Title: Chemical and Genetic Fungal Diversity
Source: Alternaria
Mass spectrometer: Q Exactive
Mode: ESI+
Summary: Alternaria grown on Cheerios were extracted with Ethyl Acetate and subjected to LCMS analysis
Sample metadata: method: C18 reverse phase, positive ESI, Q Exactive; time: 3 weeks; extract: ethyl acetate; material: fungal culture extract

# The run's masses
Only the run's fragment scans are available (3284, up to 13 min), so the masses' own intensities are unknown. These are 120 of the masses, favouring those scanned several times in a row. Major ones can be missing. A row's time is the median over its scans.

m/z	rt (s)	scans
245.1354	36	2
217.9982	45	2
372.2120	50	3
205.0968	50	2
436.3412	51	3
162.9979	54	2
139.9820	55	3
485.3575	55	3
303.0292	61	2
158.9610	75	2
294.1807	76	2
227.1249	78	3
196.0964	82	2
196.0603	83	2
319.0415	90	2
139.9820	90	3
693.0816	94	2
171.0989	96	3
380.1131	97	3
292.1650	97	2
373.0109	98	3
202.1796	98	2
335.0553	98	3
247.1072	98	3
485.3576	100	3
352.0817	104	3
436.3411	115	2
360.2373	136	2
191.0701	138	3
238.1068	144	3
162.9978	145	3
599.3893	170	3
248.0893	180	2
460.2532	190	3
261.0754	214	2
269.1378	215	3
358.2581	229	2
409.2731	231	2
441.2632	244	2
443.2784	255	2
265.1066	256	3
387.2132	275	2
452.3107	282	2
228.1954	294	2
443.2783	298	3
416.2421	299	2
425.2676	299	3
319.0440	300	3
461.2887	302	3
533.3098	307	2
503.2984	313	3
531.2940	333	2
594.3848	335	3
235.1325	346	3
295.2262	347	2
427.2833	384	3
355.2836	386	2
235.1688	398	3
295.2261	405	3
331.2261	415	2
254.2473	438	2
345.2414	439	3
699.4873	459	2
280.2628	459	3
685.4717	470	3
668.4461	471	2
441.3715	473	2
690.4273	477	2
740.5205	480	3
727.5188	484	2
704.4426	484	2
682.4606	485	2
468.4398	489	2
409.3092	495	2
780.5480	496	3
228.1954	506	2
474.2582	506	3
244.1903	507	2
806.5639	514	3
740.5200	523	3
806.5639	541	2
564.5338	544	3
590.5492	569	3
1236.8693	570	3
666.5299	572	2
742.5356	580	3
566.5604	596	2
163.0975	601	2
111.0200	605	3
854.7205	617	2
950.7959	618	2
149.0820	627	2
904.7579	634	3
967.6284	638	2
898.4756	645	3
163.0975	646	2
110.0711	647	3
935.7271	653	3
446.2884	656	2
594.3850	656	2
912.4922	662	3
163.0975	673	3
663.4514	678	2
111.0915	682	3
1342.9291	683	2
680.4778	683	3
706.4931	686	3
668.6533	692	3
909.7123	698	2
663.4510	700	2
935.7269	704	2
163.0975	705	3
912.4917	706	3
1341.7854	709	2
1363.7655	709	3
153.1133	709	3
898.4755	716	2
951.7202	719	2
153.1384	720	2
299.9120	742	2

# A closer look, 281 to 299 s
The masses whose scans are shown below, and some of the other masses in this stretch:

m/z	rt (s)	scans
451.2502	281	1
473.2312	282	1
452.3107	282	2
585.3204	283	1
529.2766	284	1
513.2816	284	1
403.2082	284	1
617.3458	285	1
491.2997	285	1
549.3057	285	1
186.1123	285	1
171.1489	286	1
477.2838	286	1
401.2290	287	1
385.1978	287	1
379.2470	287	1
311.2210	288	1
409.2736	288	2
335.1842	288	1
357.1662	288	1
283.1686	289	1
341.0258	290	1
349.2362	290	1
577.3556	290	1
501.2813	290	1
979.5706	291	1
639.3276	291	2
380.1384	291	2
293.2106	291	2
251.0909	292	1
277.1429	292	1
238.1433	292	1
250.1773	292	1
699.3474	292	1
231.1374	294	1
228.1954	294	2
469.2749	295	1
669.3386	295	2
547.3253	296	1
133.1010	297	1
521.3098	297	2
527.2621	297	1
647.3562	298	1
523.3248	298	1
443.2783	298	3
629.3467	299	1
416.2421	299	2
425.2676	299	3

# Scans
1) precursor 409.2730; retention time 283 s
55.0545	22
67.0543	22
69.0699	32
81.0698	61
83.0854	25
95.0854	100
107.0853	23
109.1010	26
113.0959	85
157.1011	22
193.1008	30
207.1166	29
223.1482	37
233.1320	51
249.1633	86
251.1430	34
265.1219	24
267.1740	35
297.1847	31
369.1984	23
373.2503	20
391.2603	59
Composition C27H37O3+; not identified further. A better scan would help confirm this.
Peaks:
- 297.1847 C20H25O2+
- 267.1740 C19H23O+
- 265.1219 C18H17O2+
- 251.1430 C18H19O+
- 249.1633 C19H21+
- 233.1320 C18H17+
- 223.1482 C17H19+
- 207.1166 C16H15+
- 193.1008 C15H13+
- 157.1011 C12H13+
- 113.0959 C7H13O+
- 109.1010 C8H13+
- 107.0853 C8H11+
- 95.0854 C7H11+
- 83.0854 C6H11+
- 81.0698 C6H9+
- 69.0699 C5H9+
- 67.0543 C5H7+
- 55.0545 C4H7+

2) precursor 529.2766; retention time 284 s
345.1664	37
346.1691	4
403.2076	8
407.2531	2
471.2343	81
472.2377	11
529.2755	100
Ion C28H42NaO8+, likely [M+Na]+ of C28H42O8; structure open.
Peaks:
- 529.2755 precursor
- 471.2343 C25H36NaO7+ (loss of C3H6O)
- 403.2076 C21H32NaO6+
- 345.1664 C18H26NaO5+

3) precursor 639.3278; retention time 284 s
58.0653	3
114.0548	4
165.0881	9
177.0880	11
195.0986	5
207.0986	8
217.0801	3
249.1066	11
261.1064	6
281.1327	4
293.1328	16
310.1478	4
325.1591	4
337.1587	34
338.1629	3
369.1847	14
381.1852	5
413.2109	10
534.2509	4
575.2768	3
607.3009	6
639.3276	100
Precursor loses CH4O to 607.3009. By mass alone: 114.0548 C5H8NO2+, 58.0653 C3H8N+.

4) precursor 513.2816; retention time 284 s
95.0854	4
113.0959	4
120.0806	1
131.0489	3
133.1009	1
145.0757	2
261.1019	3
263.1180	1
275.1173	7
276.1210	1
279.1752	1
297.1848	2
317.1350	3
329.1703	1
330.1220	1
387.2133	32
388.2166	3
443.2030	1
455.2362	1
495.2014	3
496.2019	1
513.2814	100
Ion C28H42NaO7+, likely [M+Na]+ of C28H42O7; structure open.
Peaks:
- 513.2814 precursor
- 443.2030 C23H32NaO7+ (loss of C5H10)
- 387.2133 C21H32NaO5+
- 317.1350 C16H22NaO5+
- 297.1848 C20H25O2+
- 131.0489 C9H7O+
- 113.0959 C7H13O+
- 95.0854 C7H11+

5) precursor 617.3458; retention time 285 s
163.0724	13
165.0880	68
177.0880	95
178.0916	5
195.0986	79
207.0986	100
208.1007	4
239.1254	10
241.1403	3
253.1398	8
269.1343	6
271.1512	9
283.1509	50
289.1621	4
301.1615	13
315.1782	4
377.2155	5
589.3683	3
Tentative composition C23H45N12O8+.
Peaks:
- 377.2155 C15H25N10O2+
- 315.1782 C13H19N10+
- 301.1615 C11H21N6O4+
- 283.1509 C11H19N6O3+
- 271.1512 C10H19N6O3+
- 239.1254 C9H15N6O2+
- 207.0986 C8H11N6O+
- 195.0986 C7H11N6O+
- 177.0880 C7H9N6+
- 165.0880 C6H9N6+
- 163.0724 C6H7N6+
Chance of each structure for C23H44N12O8 [M+H]+:
- 21% COCN(COC)c1nc(NCNc2nc(N(COC)COC)nc(N(COC)COC)n2)nc(N(COC)COC)n1
- 79% other

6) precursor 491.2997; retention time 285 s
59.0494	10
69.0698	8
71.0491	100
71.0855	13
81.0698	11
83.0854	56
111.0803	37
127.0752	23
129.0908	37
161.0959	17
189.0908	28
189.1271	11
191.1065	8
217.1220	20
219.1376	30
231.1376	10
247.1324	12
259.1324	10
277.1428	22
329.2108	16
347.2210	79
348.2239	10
Elutes with scan 4, and the two masses fit one molecule, C28H42O7, as [M+Na]+ there and [M+H]+ here. That would make the ion C28H43O7+.
Peaks:
- 347.2210 C21H31O4+
- 329.2108 C21H29O3+
- 277.1428 C16H21O4+
- 259.1324 C16H19O3+
- 247.1324 C15H19O3+
- 231.1376 C15H19O2+
- 219.1376 C14H19O2+
- 217.1220 C14H17O2+
- 191.1065 C12H15O2+
- 189.1271 C13H17O+
- 189.0908 C12H13O2+
- 161.0959 C11H13O+
- 129.0908 C7H13O2+
- 127.0752 C7H11O2+
- 111.0803 C7H11O+
- 83.0854 C6H11+
- 81.0698 C6H9+
- 71.0855 C5H11+
- 71.0491 C4H7O+
- 69.0698 C5H9+
- 59.0494 C3H7O+

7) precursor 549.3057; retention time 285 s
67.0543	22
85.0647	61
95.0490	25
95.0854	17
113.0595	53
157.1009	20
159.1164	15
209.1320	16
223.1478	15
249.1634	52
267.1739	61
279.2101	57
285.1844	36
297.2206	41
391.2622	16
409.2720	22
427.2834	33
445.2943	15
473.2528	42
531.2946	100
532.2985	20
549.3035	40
Ion C30H45O9+, likely [M+H]+ of C30H44O9; structure open. Likely class: Steroids and steroid derivatives.
Peaks:
- 549.3035 precursor
- 531.2946 C30H43O8+ (loss of H2O)
- 473.2528 C27H37O7+ (loss of C3H8O2)
- 445.2943 C27H41O5+
- 427.2834 C27H39O4+
- 409.2720 C27H37O3+
- 391.2622 C27H35O2+
- 297.2206 C21H29O+
- 285.1844 C19H25O2+
- 279.2101 C21H27+
- 267.1739 C19H23O+
- 249.1634 C19H21+
- 223.1478 C17H19+
- 209.1320 C16H17+
- 159.1164 C12H15+
- 157.1009 C12H13+
- 113.0595 C6H9O2+
- 95.0854 C7H11+
- 95.0490 C6H7O+
- 85.0647 C5H9O+
- 67.0543 C5H7+

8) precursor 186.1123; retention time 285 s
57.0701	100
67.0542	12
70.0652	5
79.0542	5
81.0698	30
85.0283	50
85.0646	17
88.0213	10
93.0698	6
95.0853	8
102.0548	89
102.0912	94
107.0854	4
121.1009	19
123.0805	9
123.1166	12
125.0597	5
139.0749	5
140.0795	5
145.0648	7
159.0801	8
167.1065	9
Ion C9H16NO3+, likely [M+H]+ of C9H15NO3; structure open.
Peaks:
- 139.0749 C8H11O2+ (loss of CH5NO)
- 125.0597 C7H9O2+ (loss of C2H7NO)
- 123.0805 C8H11O+ (loss of CH5NO2)
- 107.0854 C8H11+ (loss of CH5NO3)
- 102.0912 C5H12NO+ (loss of C4H4O2)
- 102.0548 C4H8NO2+ (loss of C5H8O)
- 95.0853 C7H11+ (loss of C2H5NO3)
- 93.0698 C7H9+ (loss of C2H7NO3)
- 85.0646 C5H9O+
- 85.0283 C4H5O2+
- 81.0698 C6H9+
- 79.0542 C6H7+
- 70.0652 C4H8N+
- 67.0542 C5H7+
- 57.0701 C4H9+
Chance of each structure for C9H15NO3 [M+H]+:
- 7% CC(=O)CC(=O)NC(=O)CC(C)C (in silico)
- 6% 2-methyl-N-(3-oxobutanoyl)butanamide, CCC(C)C(=O)NC(=O)CC(C)=O
- 4% N-(3-oxobutanoyl)pentanamide, CCCCC(=O)NC(=O)CC(C)=O
- 83% other

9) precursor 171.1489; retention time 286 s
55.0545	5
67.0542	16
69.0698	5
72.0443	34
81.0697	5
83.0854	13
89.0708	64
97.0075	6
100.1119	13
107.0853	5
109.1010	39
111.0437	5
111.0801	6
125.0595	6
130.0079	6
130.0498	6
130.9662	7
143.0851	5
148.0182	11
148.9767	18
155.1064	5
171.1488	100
Ion C9H19N2O+, likely [M+H]+ of C9H18N2O; structure open.
Peaks:
- 171.1488 precursor
- 111.0801 C7H11O+ (loss of C2H8N2)
- 109.1010 C8H13+ (loss of CH6N2O)
- 107.0853 C8H11+
- 100.1119 C6H14N+ (loss of C3H5NO)
- 89.0708 C3H9N2O+ (loss of C6H10)
- 83.0854 C6H11+ (loss of C3H8N2O)
- 81.0697 C6H9+ (loss of C3H10N2O)
- 72.0443 C3H6NO+ (loss of C6H13N)
- 69.0698 C5H9+
- 67.0542 C5H7+
- 55.0545 C4H7+

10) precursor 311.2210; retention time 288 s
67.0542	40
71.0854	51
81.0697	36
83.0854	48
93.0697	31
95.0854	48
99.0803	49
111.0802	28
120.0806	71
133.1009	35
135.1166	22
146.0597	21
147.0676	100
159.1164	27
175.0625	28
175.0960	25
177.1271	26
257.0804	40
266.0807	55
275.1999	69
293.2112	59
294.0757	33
Precursor loses H2O to 293.2112, 2 H2O to 275.1999. By mass alone: 135.1166 C10H15+, 133.1009 C10H13+, 120.0806 C8H10N+, 111.0802 C7H11O+, 99.0803 C6H11O+, 95.0854 C7H11+, 93.0697 C7H9+, 83.0854 C6H11+, 81.0697 C6H9+, 71.0854 C5H11+, 67.0542 C5H7+. Commonly read as 120.0806 (phenylalanine immonium), though other structures fit.

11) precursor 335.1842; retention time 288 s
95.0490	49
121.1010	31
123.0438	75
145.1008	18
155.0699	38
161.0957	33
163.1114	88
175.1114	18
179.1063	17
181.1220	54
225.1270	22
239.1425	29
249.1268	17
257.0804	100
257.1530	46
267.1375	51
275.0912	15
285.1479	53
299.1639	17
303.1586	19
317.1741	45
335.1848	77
Ion C19H27O5+, likely [M+H]+ of C19H26O5; structure open.
Peaks:
- 335.1848 precursor
- 317.1741 C19H25O4+ (loss of H2O)
- 303.1586 C18H23O4+ (loss of CH4O)
- 299.1639 C19H23O3+ (loss of 2 H2O)
- 285.1479 C18H21O3+
- 267.1375 C18H19O2+
- 257.1530 C17H21O2+ (loss of C2H6O3)
- 249.1268 C18H17O+
- 239.1425 C17H19O+
- 225.1270 C16H17O+
- 181.1220 C11H17O2+
- 179.1063 C11H15O2+
- 175.1114 C12H15O+
- 163.1114 C11H15O+
- 161.0957 C11H13O+
- 155.0699 C8H11O3+
- 145.1008 C11H13+
- 123.0438 C7H7O2+
- 121.1010 C9H13+
- 95.0490 C6H7O+
Chance of each structure for C19H26O5 [M+H]+:
- 6% Methyl nortricycloalternarate, COC(=O)CCC(C)C1=CCC2(C)OC3=C(CC12)C(=O)CCC3O
- 4% COC1CCC(=O)C2=C1OC1(C)CC=C(C(C)CCC(=O)O)C1C2 (in silico)
- 90% other

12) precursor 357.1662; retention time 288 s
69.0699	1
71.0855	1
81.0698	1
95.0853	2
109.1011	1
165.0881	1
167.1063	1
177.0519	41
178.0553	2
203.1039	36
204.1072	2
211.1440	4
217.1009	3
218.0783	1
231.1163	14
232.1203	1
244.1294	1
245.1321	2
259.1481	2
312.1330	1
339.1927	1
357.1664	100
Elutes with scan 11, and together they fit one molecule, C19H26O5, as [M+H]+ there and [M+Na]+ here. So this ion is probably C19H26NaO5+.
Peaks:
- 357.1664 precursor
- 231.1163 C18H15+
- 217.1009 C17H13+
- 203.1039 C11H16NaO2+
- 177.0519 C8H10NaO3+

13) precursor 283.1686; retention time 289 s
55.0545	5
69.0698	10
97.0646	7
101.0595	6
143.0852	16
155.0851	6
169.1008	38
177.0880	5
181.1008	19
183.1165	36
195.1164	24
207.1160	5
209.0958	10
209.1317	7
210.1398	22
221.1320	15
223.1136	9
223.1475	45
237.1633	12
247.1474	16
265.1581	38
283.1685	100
Composition C19H23O2+; not identified further.
Peaks:
- 283.1685 precursor
- 265.1581 C19H21O+ (loss of H2O)
- 247.1474 C19H19+ (loss of 2 H2O)
- 237.1633 C18H21+ (loss of CH2O2)
- 223.1475 C17H19+ (loss of C2H4O2)
- 221.1320 C17H17+ (loss of C2H6O2)
- 210.1398 C16H18+•
- 209.1317 C16H17+ (loss of C3H6O2)
- 209.0958 C15H13O+ (loss of C4H10O)
- 207.1160 C16H15+ (loss of C3H8O2)
- 195.1164 C15H15+ (loss of C4H8O2)
- 183.1165 C14H15+
- 181.1008 C14H13+
- 169.1008 C13H13+
- 155.0851 C12H11+
- 143.0852 C11H11+
- 101.0595 C5H9O2+
- 97.0646 C6H9O+
- 69.0698 C5H9+
- 55.0545 C4H7+

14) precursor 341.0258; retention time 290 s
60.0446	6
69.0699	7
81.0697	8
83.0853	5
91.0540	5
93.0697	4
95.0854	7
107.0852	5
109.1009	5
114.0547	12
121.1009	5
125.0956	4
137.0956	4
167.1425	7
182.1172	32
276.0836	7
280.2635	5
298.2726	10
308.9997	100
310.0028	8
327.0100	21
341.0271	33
Ion C15H10NaO8+, likely [M+Na]+ of C15H10O8; structure open.
Peaks:
- 341.0271 precursor
- 327.0100 C14H8NaO8+ (loss of CH2)
- 91.0540 C7H7+
Chance of each structure for C15H10O8 [M+Na]+:
- 22% Lateropyrone, COC(=O)c1oc(=O)c2c(O)c3c(=O)cc(C)oc3cc2c1O
- 15% 4-O-Carbomethoxylamellicolic anhydride, COC(=O)c1c(O)c2c3c(c(O)cc(O)c3c1C)C(=O)OC2=O
- 63% other

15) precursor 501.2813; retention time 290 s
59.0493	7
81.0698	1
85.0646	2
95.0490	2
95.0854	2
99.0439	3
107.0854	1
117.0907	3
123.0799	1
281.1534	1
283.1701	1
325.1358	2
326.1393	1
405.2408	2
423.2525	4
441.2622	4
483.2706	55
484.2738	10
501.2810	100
Ion C27H42NaO7+, likely [M+Na]+ of C27H42O7; structure open. Likely class: Steroids and steroid derivatives.
Peaks:
- 501.2810 precursor
- 483.2706 C27H40NaO6+ (loss of H2O)
- 441.2622 C27H37O5+
- 423.2525 C27H35O4+
- 117.0907 C6H13O2+
- 99.0439 C5H7O2+
- 59.0493 C3H7O+
Chance of each structure for C27H42O7 [M+Na]+:
- 27% CC(C)(O)CCC(O)C(C)(O)C1CCC2(O)C3=CC(=O)C4CC(=O)C(O)CC4(C)C3CCC12C
- 6% CC1(C)CCC(C(C)(O)C2CCC3(O)C4=CC(=O)C5(O)CC(O)C(O)CC5(C)C4CCC23C)O1
- 5% CC(C)(O)CCC(O)C(C)(O)C1CC=C2C3=C(CCC21C)C1(C)CC(O)C(O)CC1(O)C(=O)C3
- 62% other

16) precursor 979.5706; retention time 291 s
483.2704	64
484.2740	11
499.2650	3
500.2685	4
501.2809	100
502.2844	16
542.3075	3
Elutes with scan 15, and together they fit one molecule, C27H42O7, as [M+Na]+ there and [2M+Na]+ here. That would make the ion C54H84NaO14+.
Peaks:
- 501.2809 C27H42NaO7+
- 483.2704 C27H40NaO6+

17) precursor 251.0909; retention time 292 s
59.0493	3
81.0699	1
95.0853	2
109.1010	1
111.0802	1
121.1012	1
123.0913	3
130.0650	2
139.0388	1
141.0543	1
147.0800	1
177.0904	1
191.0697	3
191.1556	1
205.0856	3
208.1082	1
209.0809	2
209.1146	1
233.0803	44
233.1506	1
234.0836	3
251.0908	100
[M+H]+ of C13H14O5, probably Citrinin, CC1=C2C(=COC(C)C2C)C(=O)C(C(=O)O)=C1O.
Peaks:
- 251.0908 precursor
- 233.0803 C13H13O4+ (loss of H2O)
- 205.0856 C12H13O3+ (loss of CH2O2)
- 191.0697 C11H11O3+ (loss of C2H4O2)
- 59.0493 C3H7O+
Chance of each structure for C13H14O5 [M+H]+:
- 79% Citrinin, CC1=C2C(=COC(C)C2C)C(=O)C(C(=O)O)=C1O
- 21% other

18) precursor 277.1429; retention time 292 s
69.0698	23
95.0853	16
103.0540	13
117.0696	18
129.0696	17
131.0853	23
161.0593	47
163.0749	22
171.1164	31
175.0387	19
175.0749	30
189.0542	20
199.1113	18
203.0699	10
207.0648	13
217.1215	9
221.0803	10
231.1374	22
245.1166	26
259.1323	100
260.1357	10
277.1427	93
Composition C16H21O4+; not identified further.
Peaks:
- 277.1427 precursor
- 259.1323 C16H19O3+ (loss of H2O)
- 245.1166 C15H17O3+ (loss of CH4O)
- 231.1374 C15H19O2+ (loss of CH2O2)
- 221.0803 C12H13O4+ (loss of C4H8)
- 217.1215 C14H17O2+ (loss of C2H4O2)
- 207.0648 C11H11O4+ (loss of C5H10)
- 203.0699 C12H11O3+ (loss of C4H10O)
- 199.1113 C14H15O+ (loss of C2H6O3)
- 189.0542 C11H9O3+ (loss of C5H12O)
- 175.0749 C11H11O2+
- 175.0387 C10H7O3+
- 171.1164 C13H15+
- 163.0749 C10H11O2+
- 161.0593 C10H9O2+
- 131.0853 C10H11+
- 129.0696 C10H9+
- 117.0696 C9H9+
- 103.0540 C8H7+
- 95.0853 C7H11+
- 69.0698 C5H9+

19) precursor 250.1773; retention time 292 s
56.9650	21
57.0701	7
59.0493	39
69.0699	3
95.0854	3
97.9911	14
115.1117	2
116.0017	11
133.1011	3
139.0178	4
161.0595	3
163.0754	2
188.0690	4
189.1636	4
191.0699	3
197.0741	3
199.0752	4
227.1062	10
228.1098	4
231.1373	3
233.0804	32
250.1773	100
Composition C13H25NNaO2+; not identified further. This ion alone may not settle the call.

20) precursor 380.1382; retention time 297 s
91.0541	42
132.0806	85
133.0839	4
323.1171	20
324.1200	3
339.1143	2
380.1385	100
[M+H]+ of C24H17N3O2, probably Benzomalvin B, CN1C(=O)c2ccccc2-n2c(nc3ccccc3c2=O)C1=Cc1ccccc1. Likely class: Pyrimidodiazepines.
Peaks:
- 380.1385 precursor
- 323.1171 C22H15N2O+ (loss of C2H3NO)
- 132.0806 C9H10N+
- 91.0541 C7H7+ benzyl/tropylium
Chance of each structure for C24H17N3O2 [M+H]+:
- 72% Benzomalvin B, CN1C(=O)c2ccccc2-n2c(nc3ccccc3c2=O)C1=Cc1ccccc1
- 28% other

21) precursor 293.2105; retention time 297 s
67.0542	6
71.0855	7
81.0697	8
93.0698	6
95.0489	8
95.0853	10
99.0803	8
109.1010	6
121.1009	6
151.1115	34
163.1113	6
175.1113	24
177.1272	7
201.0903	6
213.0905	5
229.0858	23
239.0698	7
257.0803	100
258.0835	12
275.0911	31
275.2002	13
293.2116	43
Composition C18H29O3+; not identified further. Some main peaks are unassigned, so the spectrum may be mixed.

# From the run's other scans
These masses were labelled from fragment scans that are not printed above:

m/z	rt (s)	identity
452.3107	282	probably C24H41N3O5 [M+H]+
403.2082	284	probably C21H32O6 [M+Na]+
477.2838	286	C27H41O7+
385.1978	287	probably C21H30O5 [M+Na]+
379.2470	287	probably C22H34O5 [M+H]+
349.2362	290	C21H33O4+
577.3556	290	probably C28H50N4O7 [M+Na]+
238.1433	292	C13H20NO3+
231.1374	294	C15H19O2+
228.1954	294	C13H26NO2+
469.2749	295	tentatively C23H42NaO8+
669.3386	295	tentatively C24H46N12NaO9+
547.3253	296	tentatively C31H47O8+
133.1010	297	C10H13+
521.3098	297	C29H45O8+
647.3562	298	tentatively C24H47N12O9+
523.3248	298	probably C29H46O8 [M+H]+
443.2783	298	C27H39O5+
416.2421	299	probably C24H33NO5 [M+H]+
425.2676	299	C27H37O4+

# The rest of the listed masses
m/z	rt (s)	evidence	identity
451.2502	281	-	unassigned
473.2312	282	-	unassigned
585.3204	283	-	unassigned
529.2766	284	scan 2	probably C28H42O8 [M+Na]+
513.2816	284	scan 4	probably C28H42O7 [M+Na]+
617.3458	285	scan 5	tentatively C23H45N12O8+
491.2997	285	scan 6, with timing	probably [M+H]+ of the molecule that gives 513.2816 (C28H42O7)
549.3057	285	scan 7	probably C30H44O9 [M+H]+
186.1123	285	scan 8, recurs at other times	probably C9H15NO3 [M+H]+ (perhaps background, or a peak's tail)
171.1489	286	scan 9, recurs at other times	probably C9H18N2O [M+H]+ (perhaps background, or a peak's tail)
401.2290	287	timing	probably [M+Na]+ of the molecule that gives 379.2470 (C22H34O5)
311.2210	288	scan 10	unassigned
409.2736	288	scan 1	probably C27H37O3+
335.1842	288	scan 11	probably C19H26O5 [M+H]+
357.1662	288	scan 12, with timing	probably [M+Na]+ of the molecule that gives 335.1842 (C19H26O5)
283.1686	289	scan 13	C19H23O2+
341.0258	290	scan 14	probably C15H10O8 [M+Na]+
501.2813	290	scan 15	probably C27H42O7 [M+Na]+
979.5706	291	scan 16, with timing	probably [2M+Na]+ of the molecule that gives 501.2813 (C27H42O7)
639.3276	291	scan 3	unassigned
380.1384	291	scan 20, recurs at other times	likely Benzomalvin B, C24H17N3O2 [M+H]+ (perhaps background, or a peak's tail)
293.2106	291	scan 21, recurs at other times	probably C18H29O3+ (the spectrum may be mixed) (perhaps background, or a peak's tail)
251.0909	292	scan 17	likely Citrinin, C13H14O5 [M+H]+
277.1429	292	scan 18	C16H21O4+
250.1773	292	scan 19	probably C13H25NNaO2+
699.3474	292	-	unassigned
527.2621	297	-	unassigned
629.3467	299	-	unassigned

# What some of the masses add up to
- At 284 s, 2 masses probably come from one molecule, C28H42O7: 513.2816 [M+Na]+ and 491.2997 [M+H]+.
- At 287 s, 2 masses probably come from one molecule, C22H34O5: 379.2470 [M+H]+ and 401.2290 [M+Na]+.
- At 288 s, 2 masses probably come from one molecule, C19H26O5: 335.1842 [M+H]+ and 357.1662 [M+Na]+.
- At 290 s, 2 masses probably come from one molecule, C27H42O7: 501.2813 [M+Na]+ and 979.5706 [2M+Na]+.